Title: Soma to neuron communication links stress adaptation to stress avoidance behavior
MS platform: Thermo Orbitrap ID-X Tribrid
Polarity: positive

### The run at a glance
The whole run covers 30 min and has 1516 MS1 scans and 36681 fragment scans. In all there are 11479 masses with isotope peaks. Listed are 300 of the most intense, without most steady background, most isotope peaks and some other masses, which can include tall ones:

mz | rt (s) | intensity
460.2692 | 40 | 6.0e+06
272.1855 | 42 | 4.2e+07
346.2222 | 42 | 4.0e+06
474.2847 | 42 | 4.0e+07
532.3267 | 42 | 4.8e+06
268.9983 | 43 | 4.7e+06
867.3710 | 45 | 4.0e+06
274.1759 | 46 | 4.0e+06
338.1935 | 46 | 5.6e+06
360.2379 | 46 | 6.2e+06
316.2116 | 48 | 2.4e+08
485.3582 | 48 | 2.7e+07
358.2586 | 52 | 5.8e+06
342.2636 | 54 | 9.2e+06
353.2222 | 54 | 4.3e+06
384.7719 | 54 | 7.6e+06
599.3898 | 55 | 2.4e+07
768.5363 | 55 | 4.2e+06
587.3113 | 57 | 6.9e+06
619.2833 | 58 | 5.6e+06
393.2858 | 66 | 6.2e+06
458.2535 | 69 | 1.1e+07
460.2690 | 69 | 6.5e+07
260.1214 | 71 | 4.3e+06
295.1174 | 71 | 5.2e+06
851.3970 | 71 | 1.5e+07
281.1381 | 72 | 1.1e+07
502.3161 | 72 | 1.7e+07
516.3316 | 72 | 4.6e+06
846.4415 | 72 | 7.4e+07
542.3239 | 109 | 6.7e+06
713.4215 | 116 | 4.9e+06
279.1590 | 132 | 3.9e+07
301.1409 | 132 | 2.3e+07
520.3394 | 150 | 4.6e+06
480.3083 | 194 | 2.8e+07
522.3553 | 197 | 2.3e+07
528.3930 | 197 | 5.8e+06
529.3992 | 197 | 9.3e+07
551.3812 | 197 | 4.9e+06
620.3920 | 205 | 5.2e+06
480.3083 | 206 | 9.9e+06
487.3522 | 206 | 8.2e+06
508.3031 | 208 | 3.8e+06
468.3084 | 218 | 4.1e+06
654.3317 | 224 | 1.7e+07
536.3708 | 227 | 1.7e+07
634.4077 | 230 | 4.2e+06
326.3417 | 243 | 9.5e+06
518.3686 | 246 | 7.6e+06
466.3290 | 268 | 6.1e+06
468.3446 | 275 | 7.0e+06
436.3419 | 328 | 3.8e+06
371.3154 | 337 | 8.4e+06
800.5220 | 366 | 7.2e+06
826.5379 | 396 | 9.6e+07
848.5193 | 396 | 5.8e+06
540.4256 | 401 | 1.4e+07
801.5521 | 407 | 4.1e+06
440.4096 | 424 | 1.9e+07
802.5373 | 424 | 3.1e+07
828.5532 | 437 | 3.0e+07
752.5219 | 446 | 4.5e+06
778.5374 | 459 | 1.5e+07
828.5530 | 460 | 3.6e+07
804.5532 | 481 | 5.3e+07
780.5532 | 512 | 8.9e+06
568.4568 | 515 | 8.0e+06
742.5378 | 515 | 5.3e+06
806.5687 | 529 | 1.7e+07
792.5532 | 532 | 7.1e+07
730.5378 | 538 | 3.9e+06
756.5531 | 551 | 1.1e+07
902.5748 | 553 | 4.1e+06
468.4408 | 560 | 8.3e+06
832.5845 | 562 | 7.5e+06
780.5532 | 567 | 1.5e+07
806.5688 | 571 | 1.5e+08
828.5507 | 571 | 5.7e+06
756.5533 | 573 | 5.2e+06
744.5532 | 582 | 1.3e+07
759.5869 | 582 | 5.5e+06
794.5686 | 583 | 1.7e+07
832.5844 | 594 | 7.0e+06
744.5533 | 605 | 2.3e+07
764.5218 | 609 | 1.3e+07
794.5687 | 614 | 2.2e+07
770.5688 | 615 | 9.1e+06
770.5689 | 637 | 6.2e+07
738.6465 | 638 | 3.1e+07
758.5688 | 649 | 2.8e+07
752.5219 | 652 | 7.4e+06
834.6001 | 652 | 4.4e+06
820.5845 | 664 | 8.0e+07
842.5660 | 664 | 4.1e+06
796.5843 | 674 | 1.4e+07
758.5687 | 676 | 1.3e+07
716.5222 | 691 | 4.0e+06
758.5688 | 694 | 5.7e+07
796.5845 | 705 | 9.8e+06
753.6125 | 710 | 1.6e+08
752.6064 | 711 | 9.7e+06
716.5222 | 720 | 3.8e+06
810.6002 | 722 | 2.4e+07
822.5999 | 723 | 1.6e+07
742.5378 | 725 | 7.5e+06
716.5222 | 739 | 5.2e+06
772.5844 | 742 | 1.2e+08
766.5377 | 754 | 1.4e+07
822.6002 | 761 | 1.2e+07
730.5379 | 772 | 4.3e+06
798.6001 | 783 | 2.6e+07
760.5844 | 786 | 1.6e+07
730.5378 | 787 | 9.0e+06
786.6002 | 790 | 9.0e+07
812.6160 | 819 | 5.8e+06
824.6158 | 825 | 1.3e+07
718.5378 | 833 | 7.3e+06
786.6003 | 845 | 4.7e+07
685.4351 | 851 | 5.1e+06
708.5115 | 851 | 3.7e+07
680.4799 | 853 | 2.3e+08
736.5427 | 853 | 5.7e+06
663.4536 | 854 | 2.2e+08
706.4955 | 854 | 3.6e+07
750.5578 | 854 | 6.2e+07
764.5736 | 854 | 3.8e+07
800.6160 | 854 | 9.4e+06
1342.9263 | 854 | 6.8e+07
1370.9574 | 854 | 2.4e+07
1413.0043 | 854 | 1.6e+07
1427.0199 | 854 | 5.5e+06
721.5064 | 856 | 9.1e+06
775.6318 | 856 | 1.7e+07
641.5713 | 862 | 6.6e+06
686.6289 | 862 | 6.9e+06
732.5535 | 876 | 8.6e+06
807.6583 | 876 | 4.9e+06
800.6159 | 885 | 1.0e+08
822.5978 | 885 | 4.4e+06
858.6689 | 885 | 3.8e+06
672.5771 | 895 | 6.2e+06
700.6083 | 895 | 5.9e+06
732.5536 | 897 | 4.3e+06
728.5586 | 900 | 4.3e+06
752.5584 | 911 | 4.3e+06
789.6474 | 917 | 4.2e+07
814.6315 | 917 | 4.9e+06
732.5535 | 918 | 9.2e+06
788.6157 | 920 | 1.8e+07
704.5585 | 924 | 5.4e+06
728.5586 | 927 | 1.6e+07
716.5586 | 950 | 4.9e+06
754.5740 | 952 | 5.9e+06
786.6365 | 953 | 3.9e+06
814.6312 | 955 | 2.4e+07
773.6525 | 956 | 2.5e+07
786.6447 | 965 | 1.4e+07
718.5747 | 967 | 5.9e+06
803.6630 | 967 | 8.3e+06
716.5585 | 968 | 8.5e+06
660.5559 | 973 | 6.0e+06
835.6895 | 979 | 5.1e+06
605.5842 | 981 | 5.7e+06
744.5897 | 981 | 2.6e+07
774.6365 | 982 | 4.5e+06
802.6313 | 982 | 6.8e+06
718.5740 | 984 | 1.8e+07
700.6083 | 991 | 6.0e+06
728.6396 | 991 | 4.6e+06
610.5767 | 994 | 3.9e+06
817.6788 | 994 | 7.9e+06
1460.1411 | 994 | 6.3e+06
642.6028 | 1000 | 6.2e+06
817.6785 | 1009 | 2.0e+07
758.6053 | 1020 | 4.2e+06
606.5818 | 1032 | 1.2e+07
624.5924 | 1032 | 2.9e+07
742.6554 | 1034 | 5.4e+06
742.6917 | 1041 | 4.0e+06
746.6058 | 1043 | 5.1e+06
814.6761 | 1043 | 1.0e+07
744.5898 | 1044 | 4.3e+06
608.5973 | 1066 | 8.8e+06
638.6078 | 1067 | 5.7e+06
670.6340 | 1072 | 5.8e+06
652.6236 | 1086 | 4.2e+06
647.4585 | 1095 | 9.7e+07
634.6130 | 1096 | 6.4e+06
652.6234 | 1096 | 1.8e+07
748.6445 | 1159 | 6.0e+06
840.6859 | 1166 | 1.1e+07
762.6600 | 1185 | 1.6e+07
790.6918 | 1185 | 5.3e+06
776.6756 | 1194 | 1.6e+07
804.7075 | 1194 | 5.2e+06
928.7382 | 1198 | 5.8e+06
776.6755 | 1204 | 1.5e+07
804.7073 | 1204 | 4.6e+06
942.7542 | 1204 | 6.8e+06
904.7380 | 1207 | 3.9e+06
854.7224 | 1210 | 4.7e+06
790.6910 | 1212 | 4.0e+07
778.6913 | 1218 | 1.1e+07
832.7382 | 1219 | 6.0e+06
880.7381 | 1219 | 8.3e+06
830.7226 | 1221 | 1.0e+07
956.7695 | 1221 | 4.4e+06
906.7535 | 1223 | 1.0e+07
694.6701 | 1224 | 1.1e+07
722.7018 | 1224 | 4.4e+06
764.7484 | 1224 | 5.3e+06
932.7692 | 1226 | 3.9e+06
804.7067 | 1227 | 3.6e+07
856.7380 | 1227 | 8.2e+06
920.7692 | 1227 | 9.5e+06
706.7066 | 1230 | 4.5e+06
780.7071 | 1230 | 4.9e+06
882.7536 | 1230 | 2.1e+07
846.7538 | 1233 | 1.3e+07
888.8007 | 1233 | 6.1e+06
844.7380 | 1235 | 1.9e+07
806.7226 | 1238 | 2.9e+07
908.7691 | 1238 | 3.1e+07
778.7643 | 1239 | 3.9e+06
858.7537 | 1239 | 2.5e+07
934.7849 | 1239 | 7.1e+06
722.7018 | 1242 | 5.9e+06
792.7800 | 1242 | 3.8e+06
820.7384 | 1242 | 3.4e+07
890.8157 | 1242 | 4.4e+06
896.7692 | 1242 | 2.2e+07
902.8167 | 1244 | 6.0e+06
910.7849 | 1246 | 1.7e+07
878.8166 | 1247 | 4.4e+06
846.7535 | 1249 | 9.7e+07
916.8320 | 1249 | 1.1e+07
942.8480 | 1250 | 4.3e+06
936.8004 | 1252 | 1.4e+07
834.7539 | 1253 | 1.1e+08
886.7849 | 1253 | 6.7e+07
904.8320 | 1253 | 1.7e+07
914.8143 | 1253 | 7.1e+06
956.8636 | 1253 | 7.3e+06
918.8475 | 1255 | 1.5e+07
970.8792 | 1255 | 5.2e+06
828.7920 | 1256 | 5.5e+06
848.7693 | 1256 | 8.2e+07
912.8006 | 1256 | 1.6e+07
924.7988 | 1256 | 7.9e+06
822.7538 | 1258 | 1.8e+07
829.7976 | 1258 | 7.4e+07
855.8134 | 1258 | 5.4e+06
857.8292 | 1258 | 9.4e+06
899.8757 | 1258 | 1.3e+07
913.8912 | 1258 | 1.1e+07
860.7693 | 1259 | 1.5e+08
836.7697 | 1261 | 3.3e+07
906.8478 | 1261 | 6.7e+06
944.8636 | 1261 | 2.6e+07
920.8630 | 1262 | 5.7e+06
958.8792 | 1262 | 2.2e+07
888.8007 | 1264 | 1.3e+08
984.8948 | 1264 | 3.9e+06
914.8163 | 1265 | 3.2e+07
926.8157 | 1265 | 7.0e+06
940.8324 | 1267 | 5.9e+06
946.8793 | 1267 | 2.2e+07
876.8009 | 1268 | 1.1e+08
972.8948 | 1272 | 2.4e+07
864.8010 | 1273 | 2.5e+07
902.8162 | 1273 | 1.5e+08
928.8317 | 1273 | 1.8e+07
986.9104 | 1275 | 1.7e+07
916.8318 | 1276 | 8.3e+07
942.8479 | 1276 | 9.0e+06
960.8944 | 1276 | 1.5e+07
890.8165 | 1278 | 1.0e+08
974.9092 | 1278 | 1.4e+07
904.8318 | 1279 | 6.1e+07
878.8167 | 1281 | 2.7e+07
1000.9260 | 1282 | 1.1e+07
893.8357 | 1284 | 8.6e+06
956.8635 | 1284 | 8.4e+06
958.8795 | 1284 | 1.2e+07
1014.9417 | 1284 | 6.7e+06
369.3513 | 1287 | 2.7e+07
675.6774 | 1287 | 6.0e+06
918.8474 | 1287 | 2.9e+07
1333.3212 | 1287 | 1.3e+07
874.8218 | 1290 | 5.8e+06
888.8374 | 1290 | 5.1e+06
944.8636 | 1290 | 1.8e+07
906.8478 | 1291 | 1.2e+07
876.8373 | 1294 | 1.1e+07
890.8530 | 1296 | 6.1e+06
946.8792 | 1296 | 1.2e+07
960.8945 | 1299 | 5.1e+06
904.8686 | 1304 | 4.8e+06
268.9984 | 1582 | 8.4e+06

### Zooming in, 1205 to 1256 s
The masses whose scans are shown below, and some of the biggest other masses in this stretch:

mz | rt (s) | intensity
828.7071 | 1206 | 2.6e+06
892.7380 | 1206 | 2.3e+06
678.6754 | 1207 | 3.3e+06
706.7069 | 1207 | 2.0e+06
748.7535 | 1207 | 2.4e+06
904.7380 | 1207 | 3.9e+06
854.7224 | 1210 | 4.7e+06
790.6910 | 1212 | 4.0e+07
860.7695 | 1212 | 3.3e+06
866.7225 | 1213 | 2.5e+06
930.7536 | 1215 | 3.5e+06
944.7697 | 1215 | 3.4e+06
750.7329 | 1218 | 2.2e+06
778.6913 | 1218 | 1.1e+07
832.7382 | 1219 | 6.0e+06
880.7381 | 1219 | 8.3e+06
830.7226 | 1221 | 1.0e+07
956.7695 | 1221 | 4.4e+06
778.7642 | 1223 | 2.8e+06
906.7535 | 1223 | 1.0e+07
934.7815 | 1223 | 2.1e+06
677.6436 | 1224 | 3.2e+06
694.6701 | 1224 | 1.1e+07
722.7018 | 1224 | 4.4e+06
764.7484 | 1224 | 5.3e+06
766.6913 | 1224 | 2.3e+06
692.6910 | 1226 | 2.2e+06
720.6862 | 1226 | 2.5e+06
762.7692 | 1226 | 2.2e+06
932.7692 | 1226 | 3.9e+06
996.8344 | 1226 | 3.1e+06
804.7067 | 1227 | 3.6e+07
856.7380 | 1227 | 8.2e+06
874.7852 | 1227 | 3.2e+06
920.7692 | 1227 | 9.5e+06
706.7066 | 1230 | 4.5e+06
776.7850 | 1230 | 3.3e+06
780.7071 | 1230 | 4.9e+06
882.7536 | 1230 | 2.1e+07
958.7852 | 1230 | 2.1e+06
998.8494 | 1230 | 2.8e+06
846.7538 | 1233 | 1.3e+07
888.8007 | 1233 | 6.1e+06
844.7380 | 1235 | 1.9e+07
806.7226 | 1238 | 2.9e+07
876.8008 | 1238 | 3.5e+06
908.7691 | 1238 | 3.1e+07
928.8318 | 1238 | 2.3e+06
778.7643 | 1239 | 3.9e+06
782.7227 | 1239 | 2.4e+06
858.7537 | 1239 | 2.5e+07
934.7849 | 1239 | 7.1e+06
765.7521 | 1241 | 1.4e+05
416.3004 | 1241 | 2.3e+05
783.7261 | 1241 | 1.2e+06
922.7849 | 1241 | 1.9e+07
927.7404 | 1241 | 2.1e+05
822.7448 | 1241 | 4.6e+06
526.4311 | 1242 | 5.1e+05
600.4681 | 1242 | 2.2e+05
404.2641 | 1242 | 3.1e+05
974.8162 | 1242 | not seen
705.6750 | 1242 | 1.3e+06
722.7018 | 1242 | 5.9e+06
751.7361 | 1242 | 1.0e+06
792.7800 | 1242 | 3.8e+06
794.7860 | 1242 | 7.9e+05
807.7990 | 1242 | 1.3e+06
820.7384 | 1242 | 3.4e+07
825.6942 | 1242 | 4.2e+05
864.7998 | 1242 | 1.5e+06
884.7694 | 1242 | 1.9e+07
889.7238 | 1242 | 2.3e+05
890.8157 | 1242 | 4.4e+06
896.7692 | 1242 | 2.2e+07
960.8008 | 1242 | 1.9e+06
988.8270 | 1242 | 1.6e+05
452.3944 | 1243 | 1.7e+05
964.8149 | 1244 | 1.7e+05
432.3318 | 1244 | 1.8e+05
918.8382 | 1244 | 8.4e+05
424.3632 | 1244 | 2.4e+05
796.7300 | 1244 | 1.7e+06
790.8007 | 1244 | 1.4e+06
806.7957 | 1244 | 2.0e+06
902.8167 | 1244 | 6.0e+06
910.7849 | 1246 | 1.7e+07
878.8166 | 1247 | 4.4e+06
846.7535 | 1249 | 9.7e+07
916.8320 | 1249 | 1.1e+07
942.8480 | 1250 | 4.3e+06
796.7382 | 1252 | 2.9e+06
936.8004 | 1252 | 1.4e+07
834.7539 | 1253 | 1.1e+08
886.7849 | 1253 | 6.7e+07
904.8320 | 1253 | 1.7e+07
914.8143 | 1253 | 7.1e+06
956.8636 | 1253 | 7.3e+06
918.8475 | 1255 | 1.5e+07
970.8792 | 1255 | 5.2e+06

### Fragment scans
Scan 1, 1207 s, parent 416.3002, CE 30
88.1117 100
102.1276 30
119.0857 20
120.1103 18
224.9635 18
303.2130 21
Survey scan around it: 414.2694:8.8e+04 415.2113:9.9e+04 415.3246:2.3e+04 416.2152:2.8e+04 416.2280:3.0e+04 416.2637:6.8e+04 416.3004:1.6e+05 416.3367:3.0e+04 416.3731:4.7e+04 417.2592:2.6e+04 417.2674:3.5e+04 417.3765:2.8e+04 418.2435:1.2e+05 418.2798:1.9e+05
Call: Best ion formula, uncertain: C22H42NO6+. A better scan would help confirm this. Confidence 0.74. The spectrum may be mixed.
Annotated peaks:
- 88.1117 C5H14N+
- 102.1276 C6H16N+
- 119.0857 C9H11+

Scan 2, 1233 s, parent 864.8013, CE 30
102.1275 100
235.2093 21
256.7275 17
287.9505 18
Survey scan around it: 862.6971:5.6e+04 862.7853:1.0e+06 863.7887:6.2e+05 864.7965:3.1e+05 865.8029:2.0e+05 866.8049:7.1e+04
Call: Composition C54H106NO6+; not identified further. Confidence 0.94.

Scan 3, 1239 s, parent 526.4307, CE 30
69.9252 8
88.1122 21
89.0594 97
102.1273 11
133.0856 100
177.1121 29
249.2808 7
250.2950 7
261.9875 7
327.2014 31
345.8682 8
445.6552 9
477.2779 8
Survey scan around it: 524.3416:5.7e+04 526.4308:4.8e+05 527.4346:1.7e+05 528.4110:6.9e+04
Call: Composition C27H60NO8+; not identified further. Confidence 0.99.
Annotated peaks:
- 327.2014 C14H31O8+

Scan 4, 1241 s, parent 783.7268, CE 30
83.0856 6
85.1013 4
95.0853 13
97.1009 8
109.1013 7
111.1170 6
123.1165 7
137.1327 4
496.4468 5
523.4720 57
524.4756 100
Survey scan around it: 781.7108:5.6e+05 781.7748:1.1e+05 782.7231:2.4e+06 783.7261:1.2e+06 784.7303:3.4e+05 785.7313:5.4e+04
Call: Composition C48H96NO6+; not identified further. What was isolated is the M+1 isotope of that ion.

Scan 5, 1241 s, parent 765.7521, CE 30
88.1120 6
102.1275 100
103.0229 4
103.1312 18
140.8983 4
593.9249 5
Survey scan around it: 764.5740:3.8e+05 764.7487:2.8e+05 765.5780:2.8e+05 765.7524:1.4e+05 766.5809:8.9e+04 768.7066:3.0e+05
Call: Best ion formula, uncertain: C49H98NO4+. What was isolated is the M+1 isotope of that ion. Confidence 0.70. The spectrum may be mixed.

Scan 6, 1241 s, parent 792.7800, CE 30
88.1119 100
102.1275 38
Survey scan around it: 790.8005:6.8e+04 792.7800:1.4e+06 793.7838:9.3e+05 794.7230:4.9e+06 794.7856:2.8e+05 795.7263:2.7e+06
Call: Best ion formula, uncertain: C51H102NO4+. A better scan would help confirm this. Confidence 0.69.

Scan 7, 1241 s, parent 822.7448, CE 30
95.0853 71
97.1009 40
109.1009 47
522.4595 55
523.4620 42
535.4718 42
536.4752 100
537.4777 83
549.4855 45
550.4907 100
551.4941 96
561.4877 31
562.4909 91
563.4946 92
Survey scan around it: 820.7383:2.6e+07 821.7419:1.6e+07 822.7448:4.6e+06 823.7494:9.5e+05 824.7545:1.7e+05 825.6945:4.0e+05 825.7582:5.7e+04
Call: Composition C51H98NO6+; not identified further. What was isolated is the M+2 isotope of that ion.

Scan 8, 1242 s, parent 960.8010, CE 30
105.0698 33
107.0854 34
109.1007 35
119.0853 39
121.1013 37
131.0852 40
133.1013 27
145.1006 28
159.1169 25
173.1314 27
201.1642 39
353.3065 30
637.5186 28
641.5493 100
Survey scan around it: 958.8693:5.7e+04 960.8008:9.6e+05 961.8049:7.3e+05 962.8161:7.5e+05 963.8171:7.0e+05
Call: Composition C62H106NO6+; not identified further. Confidence 1.00. Likely class: Glycerolipids.
Annotated peaks:
- 105.0698 C8H9+
- 107.0854 C8H11+
- 109.1007 C8H13+
- 119.0853 C9H11+
- 121.1013 C9H13+
- 131.0852 C10H11+
- 133.1013 C10H13+
- 145.1006 C11H13+
- 159.1169 C12H15+
- 173.1314 C13H17+
- 201.1642 C15H21+
- 353.3065 C25H39N+•
- 637.5186 C42H69O4+
- 641.5493 C42H73O4+

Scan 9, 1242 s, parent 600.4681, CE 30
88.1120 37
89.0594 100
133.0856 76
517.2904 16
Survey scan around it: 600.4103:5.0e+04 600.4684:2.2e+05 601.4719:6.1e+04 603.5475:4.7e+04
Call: Composition C30H66NO10+; not identified further. Confidence 0.90. Likely class: Organooxygen compounds.
Annotated peaks:
- 89.0594 C4H9O2+
- 133.0856 C6H13O3+

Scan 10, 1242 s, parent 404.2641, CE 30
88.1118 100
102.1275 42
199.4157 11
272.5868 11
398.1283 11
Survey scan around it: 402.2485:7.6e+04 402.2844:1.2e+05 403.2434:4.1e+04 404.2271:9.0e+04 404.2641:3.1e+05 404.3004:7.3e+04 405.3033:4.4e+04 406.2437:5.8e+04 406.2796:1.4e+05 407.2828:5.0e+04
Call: Best ion formula, uncertain: C20H38NO7+. A better scan would help confirm this. Confidence 0.77.
Annotated peaks:
- 88.1118 C5H14N+
- 102.1275 C6H16N+

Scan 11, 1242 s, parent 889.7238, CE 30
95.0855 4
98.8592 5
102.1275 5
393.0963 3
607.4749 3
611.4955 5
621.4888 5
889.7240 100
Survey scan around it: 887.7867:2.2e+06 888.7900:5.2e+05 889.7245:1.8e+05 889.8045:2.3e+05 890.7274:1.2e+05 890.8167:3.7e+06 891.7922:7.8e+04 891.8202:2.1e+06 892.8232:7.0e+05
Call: Best ion formula, uncertain: C56H98NaO6+. Another ion of the same compound would help confirm this. The spectrum may be mixed.

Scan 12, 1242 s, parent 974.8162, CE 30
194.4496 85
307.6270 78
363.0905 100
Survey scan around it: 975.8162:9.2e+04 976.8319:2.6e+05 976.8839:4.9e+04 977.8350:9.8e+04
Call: Best ion formula, uncertain: C63H108NO6+. A better scan would help confirm this. Some main peaks are unassigned, so the spectrum may be mixed.

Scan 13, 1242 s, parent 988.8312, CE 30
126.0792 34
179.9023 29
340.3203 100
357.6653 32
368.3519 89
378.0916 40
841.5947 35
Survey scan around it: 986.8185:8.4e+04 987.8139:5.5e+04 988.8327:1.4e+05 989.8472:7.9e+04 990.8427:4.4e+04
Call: Best ion formula, uncertain: C62H111NNaO6+. Another ion of the same compound would help confirm this. Confidence 0.68.
Annotated peaks:
- 340.3203 C21H42NO2+
- 368.3519 C23H46NO2+

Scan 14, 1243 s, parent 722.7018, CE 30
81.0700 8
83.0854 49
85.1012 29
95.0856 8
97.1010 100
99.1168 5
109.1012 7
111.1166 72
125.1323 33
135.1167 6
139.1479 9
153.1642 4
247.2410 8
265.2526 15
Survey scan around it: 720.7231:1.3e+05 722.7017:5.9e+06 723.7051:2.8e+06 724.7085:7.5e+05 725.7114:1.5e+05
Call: Best ion formula, uncertain: C46H92NO4+. Confidence 0.85.
Annotated peaks:
- 81.0700 C6H9+
- 83.0854 C6H11+
- 85.1012 C6H13+
- 95.0856 C7H11+
- 97.1010 C7H13+
- 99.1168 C7H15+
- 109.1012 C8H13+
- 111.1166 C8H15+
- 125.1323 C9H17+
- 135.1167 C10H15+
- 139.1479 C10H19+
- 153.1642 C11H21+
- 247.2410 C18H31+
- 265.2526 C18H33O+

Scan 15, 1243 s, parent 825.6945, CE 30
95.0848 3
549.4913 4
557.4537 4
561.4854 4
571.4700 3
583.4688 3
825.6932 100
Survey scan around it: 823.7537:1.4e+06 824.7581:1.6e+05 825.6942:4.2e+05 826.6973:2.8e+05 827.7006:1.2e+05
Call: Composition C51H94NaO6+; not identified further. Confidence 0.97. Likely class: Glycerolipids.
Annotated peaks:
- 95.0848 C7H11+
- 557.4537 C34H62NaO4+
- 583.4688 C36H64NaO4+
- 825.6932 C51H94NaO6+ precursor

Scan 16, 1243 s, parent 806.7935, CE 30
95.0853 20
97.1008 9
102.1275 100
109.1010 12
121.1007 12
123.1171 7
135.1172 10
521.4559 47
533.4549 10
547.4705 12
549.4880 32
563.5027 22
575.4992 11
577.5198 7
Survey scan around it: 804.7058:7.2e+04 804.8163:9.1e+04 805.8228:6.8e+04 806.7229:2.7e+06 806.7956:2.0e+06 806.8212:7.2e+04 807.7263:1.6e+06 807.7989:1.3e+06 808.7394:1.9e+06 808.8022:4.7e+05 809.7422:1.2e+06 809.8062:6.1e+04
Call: Low-mass fragments fit 121.1007 C9H13+, 109.1010 C8H13+, 102.1275 C6H16N+, 97.1008 C7H13+, 95.0853 C7H11+. The spectrum may be mixed.

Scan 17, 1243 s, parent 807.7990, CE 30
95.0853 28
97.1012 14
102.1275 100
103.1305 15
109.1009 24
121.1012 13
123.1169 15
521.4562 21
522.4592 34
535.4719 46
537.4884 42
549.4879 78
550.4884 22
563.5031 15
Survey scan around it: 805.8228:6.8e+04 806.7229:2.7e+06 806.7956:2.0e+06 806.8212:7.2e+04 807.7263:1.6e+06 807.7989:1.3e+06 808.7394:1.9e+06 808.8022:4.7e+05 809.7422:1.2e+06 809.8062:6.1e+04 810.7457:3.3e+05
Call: Low-mass fragments fit 123.1169 C9H15+, 121.1012 C9H13+, 109.1009 C8H13+, 102.1275 C6H16N+, 97.1012 C7H13+, 95.0853 C7H11+. The spectrum may be mixed.

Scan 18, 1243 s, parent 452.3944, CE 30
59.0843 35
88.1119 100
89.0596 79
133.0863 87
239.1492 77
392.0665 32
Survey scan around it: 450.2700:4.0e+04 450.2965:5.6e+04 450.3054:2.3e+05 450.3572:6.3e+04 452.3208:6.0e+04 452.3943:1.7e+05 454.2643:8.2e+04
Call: Best ion formula, uncertain: C24H54NO6+. Confidence 0.80.
Annotated peaks:
- 239.1492 C10H23O6+

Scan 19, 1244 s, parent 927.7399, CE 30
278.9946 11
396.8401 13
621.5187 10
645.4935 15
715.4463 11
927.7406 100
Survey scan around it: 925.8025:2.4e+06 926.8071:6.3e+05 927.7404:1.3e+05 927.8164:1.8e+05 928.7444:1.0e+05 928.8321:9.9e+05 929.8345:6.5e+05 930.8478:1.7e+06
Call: Composition C59H100NaO6+; not identified further. Another ion of the same compound would help confirm this. The spectrum may be mixed.

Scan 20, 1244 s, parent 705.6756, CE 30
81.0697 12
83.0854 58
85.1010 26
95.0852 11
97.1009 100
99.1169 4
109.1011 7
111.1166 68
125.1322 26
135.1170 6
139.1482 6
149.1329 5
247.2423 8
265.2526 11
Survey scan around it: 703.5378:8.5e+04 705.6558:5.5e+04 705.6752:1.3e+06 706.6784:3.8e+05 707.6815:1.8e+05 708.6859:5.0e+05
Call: Best ion formula, uncertain: C46H89O4+. Confidence 0.59.
Annotated peaks:
- 81.0697 C6H9+
- 83.0854 C6H11+
- 85.1010 C6H13+
- 95.0852 C7H11+
- 97.1009 C7H13+
- 99.1169 C7H15+
- 109.1011 C8H13+
- 111.1166 C8H15+
- 125.1322 C9H17+
- 135.1170 C10H15+
- 139.1482 C10H19+
- 149.1329 C11H17+
- 247.2423 C18H31+
- 265.2526 C18H33O+

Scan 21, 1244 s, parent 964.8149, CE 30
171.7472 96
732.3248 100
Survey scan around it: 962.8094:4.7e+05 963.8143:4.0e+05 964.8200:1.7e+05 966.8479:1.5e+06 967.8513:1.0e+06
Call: Best ion formula, uncertain: C62H108NO6+. What was isolated is the M+2 isotope of that ion.

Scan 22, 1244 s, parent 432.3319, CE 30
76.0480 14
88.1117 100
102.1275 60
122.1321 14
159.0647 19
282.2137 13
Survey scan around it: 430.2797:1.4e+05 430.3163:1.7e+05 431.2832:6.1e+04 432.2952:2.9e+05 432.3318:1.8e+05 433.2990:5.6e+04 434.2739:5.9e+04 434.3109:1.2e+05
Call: Best ion formula, uncertain: C23H46NO6+. Another ion of the same compound would help confirm this. Confidence 0.68. The spectrum may be mixed.
Annotated peaks:
- 88.1117 C5H14N+
- 102.1275 C6H16N+
- 159.0647 C7H11O4+

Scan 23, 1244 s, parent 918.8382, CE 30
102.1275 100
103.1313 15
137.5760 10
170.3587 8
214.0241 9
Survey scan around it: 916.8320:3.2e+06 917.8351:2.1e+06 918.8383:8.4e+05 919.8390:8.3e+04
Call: Best ion formula, uncertain: C58H110NO6+. What was isolated is the M+2 isotope of that ion. Confidence 0.86.

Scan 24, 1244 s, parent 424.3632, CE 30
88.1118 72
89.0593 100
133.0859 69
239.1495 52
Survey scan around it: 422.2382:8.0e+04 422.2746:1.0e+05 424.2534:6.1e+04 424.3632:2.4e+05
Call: Composition C22H50NO6+; not identified further. Confidence 0.98. Likely class: Organooxygen compounds.

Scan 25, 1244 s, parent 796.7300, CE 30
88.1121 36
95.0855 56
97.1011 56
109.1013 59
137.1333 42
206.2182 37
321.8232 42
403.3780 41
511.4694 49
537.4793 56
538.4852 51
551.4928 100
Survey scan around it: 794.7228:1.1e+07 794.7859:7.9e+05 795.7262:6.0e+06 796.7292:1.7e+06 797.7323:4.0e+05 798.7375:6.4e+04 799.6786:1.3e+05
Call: Best ion formula, uncertain: C49H96NO6+. What was isolated is the M+2 isotope of that ion.

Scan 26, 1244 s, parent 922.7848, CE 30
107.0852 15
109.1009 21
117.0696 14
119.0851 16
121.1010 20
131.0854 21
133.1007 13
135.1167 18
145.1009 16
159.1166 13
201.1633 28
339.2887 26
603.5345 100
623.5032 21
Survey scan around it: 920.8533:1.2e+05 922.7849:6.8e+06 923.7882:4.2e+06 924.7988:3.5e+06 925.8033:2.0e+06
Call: triacylglycerol; TG 56:7; C59H100O6; [M+NH4]+.
Annotated peaks:
- 107.0852 C8H11+
- 109.1009 C8H13+
- 117.0696 C9H9+
- 119.0851 C9H11+
- 121.1010 C9H13+
- 131.0854 C10H11+
- 133.1007 C10H13+
- 135.1167 C10H15+
- 145.1009 C11H13+
- 159.1166 C12H15+
- 201.1633 C15H21+
- 339.2887 C21H39O3+
- 603.5345 C39H71O4+
- 623.5032 C41H67O4+

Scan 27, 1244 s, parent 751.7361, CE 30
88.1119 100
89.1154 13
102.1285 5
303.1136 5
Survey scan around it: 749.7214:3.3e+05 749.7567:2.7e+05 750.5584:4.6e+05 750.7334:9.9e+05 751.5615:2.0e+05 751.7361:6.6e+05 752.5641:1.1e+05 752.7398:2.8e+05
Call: Best ion formula, uncertain: C48H96NO4+. What was isolated is the M+1 isotope of that ion. Confidence 0.77.

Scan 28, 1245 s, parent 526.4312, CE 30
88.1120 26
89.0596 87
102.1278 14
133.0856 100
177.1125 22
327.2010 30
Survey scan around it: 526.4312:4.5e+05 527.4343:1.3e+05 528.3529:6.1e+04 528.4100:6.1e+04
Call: Composition C27H60NO8+; not identified further. Confidence 0.99.
Annotated peaks:
- 327.2010 C14H31O8+

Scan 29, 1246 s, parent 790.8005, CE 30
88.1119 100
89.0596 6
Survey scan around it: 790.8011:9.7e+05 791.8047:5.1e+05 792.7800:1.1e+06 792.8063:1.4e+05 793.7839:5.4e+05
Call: Low-mass fragments fit 89.0596 C4H9O2+, 88.1119 C5H14N+.

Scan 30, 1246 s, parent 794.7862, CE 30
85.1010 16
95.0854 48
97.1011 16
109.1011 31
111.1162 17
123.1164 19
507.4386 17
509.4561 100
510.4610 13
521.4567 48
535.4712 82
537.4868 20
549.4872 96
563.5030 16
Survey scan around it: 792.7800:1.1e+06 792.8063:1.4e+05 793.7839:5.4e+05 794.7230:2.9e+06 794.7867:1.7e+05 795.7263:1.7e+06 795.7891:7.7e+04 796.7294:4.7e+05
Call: Low-mass fragments fit 123.1164 C9H15+, 111.1162 C8H15+, 109.1011 C8H13+, 97.1011 C7H13+, 95.0854 C7H11+, 85.1010 C6H13+. The spectrum may be mixed.

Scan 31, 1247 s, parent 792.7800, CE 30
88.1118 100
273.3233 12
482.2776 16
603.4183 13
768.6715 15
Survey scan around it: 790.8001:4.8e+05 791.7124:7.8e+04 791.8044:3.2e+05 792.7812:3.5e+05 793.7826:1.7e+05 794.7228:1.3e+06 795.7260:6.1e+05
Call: Best ion formula, uncertain: C51H102NO4+. Confidence 0.71.

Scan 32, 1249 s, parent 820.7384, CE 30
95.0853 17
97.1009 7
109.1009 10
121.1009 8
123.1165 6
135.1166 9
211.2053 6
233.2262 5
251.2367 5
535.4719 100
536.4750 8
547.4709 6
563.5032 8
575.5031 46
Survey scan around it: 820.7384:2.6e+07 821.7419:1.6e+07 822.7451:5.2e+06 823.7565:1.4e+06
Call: Level 3: TG 48:2 | C51H94O6 | [M+NH4]+.
Annotated peaks:
- 95.0853 C7H11+
- 97.1009 C7H13+
- 109.1009 C8H13+
- 121.1009 C9H13+
- 123.1165 C9H15+
- 135.1166 C10H15+
- 211.2053 C14H27O+
- 233.2262 C17H29+
- 251.2367 C17H31O+
- 535.4719 C34H63O4+
- 547.4709 C35H63O4+
- 563.5032 C36H67O4+
- 575.5031 C37H67O4+

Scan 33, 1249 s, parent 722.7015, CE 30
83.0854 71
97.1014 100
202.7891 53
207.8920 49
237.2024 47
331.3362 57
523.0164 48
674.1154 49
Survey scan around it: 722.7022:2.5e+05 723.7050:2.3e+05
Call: Best ion formula, uncertain: C46H92NO4+. Some main peaks are unassigned, so the spectrum may be mixed.

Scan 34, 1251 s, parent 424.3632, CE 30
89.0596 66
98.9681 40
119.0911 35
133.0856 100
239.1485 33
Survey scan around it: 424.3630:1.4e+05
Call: [M+NH4]+ of C22H46O6; a weak lead is Laureth-5, CCCCCCCCCCCCOCCOCCOCCOCCOCCO or something close to it. Confidence 0.59. Likely class: Organooxygen compounds.
Annotated peaks:
- 239.1485 C10H23O6+

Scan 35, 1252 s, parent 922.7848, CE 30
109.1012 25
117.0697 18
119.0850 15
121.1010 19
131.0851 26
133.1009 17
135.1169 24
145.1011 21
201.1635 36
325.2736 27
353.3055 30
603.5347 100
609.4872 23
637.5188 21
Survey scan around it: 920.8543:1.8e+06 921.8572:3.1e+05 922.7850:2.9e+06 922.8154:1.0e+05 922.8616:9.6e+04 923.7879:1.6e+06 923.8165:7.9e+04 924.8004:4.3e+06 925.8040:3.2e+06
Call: Best ion formula, uncertain: C59H104NO6+.
Annotated peaks:
- 109.1012 C8H13+
- 117.0697 C9H9+
- 119.0850 C9H11+
- 121.1010 C9H13+
- 131.0851 C10H11+
- 133.1009 C10H13+
- 135.1169 C10H15+
- 145.1011 C11H13+
- 201.1635 C15H21+
- 325.2736 C20H37O3+
- 603.5347 C39H71O4+
- 609.4872 C40H65O4+
- 637.5188 C42H69O4+

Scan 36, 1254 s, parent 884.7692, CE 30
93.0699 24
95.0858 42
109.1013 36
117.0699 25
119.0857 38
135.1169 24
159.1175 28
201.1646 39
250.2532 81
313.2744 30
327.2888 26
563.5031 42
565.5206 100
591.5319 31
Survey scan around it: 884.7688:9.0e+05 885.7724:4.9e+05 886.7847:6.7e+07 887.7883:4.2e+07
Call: Composition C56H102NO6+; not identified further. Confidence 0.99. Likely class: Glycerolipids.
Annotated peaks:
- 93.0699 C7H9+
- 95.0858 C7H11+
- 109.1013 C8H13+
- 117.0699 C9H9+
- 119.0857 C9H11+
- 135.1169 C10H15+
- 159.1175 C12H15+
- 250.2532 C17H32N+
- 327.2888 C20H39O3+
- 563.5031 C36H67O4+
- 565.5206 C39H67NO+•
- 591.5319 C38H71O4+

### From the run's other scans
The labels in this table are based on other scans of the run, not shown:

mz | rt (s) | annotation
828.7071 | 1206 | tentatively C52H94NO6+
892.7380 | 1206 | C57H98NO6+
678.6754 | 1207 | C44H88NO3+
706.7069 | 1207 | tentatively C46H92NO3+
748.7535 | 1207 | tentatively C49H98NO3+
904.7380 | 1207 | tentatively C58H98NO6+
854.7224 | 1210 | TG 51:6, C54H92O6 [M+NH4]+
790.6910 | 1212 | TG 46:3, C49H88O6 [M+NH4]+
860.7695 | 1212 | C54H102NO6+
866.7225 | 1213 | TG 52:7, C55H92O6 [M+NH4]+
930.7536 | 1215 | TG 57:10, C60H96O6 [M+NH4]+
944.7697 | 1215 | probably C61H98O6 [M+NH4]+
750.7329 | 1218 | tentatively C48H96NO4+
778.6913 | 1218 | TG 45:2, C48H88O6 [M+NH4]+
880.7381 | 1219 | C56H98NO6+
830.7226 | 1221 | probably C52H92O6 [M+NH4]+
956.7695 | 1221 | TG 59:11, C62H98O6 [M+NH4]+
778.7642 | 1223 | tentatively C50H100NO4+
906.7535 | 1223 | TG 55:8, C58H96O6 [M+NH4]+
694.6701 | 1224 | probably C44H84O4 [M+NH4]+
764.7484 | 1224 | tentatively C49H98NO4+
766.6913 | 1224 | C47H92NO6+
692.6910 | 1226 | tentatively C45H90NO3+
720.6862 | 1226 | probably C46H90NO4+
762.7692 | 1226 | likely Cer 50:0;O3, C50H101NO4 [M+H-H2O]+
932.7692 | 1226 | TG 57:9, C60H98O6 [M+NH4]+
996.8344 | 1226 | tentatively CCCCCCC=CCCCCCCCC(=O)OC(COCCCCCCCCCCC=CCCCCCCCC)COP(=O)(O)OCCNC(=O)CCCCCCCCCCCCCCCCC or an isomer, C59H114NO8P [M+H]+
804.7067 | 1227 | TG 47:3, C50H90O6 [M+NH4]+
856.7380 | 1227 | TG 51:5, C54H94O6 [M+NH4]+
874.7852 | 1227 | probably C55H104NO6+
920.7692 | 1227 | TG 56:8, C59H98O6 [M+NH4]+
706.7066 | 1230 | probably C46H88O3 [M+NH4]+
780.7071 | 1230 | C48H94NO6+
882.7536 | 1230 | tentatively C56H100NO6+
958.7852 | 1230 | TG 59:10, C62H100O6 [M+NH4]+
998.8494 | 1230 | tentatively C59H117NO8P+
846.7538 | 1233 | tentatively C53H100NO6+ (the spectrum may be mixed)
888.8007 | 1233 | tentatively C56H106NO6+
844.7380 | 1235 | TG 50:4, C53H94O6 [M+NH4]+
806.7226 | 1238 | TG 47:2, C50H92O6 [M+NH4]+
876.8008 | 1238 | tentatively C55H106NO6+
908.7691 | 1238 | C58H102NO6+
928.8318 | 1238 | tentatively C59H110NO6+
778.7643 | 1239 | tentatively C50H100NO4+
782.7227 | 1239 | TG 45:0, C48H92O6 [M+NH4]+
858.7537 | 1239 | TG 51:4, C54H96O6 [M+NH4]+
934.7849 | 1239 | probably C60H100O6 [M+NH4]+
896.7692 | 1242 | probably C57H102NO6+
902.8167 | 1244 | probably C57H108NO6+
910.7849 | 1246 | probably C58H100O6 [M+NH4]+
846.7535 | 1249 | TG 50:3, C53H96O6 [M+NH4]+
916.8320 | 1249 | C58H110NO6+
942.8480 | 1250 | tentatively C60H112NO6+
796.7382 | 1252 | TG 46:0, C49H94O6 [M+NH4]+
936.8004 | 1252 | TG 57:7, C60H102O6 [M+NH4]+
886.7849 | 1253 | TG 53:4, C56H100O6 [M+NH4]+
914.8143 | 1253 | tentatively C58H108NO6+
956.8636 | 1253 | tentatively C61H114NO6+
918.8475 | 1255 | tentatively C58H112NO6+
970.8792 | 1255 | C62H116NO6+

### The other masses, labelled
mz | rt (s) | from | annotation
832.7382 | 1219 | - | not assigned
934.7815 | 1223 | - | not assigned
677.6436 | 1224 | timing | probably [M+H]+ of the molecule that gives 694.6701 (C44H84O4)
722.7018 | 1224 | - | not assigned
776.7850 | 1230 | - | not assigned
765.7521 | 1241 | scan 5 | perhaps an isotope peak of C49H98NO4+
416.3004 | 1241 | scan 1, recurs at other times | tentatively C22H42NO6+ (the spectrum may be mixed) (perhaps background, or a peak's tail)
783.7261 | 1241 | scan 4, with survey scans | probably an isotope peak of 782.7227
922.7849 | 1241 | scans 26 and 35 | TG 56:7, C59H100O6 [M+NH4]+
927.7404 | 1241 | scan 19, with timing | probably [M+Na]+ of the molecule that gives 922.7849 (TG 56:7)
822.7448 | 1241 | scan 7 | perhaps an isotope peak of C51H98NO6+
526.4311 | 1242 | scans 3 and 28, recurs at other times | C27H60NO8+ (perhaps background, or a peak's tail)
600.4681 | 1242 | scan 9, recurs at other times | C30H66NO10+ (perhaps background, or a peak's tail)
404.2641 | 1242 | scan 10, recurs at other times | tentatively C20H38NO7+ (perhaps background, or a peak's tail)
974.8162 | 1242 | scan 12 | tentatively C63H108NO6+ (the spectrum may be mixed) (not in the survey scan, so doubtful)
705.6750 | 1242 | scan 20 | tentatively C46H89O4+
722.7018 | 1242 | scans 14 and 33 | tentatively C46H92NO4+
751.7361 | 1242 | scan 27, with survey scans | probably an isotope peak of 750.7333
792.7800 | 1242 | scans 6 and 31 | tentatively C51H102NO4+
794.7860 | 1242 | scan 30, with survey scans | probably an isotope peak of 792.7800
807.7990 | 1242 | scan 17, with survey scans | probably an isotope peak of 806.7957
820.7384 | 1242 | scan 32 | TG 48:2, C51H94O6 [M+NH4]+
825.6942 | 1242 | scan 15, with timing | probably [M+Na]+ of the molecule that gives 820.7384 (TG 48:2)
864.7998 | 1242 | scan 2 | C54H106NO6+
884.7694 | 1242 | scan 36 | C56H102NO6+
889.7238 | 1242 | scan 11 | tentatively C56H98NaO6+ (the spectrum may be mixed)
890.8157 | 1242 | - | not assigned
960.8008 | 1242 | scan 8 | C62H106NO6+
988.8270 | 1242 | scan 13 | tentatively C62H111NNaO6+
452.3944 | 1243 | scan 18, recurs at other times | tentatively C24H54NO6+ (perhaps background, or a peak's tail)
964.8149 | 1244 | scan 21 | perhaps an isotope peak of C62H108NO6+
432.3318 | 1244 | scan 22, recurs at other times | tentatively C23H46NO6+ (the spectrum may be mixed) (perhaps background, or a peak's tail)
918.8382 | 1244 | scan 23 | perhaps an isotope peak of C58H110NO6+
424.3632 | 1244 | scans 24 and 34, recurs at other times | tentatively Laureth-5 or an isomer, C22H46O6 [M+NH4]+, usually a lab contaminant (perhaps background, or a peak's tail)
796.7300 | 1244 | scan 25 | perhaps an isotope peak of C49H96NO6+
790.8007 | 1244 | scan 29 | not assigned
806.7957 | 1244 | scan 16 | not assigned
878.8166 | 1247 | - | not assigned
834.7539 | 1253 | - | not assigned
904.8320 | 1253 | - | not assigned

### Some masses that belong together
- At 1224 s, 2 masses probably come from one molecule, C44H84O4: 694.6701 [M+NH4]+ and 677.6436 [M+H]+.
- At 1241 s, 2 masses probably come from one molecule, TG 56:7 (C59H100O6): 922.7849 [M+NH4]+ and 927.7404 [M+Na]+.
- At 1242 s, 2 masses probably come from one molecule, TG 48:2 (C51H94O6): 820.7384 [M+NH4]+ and 825.6942 [M+Na]+.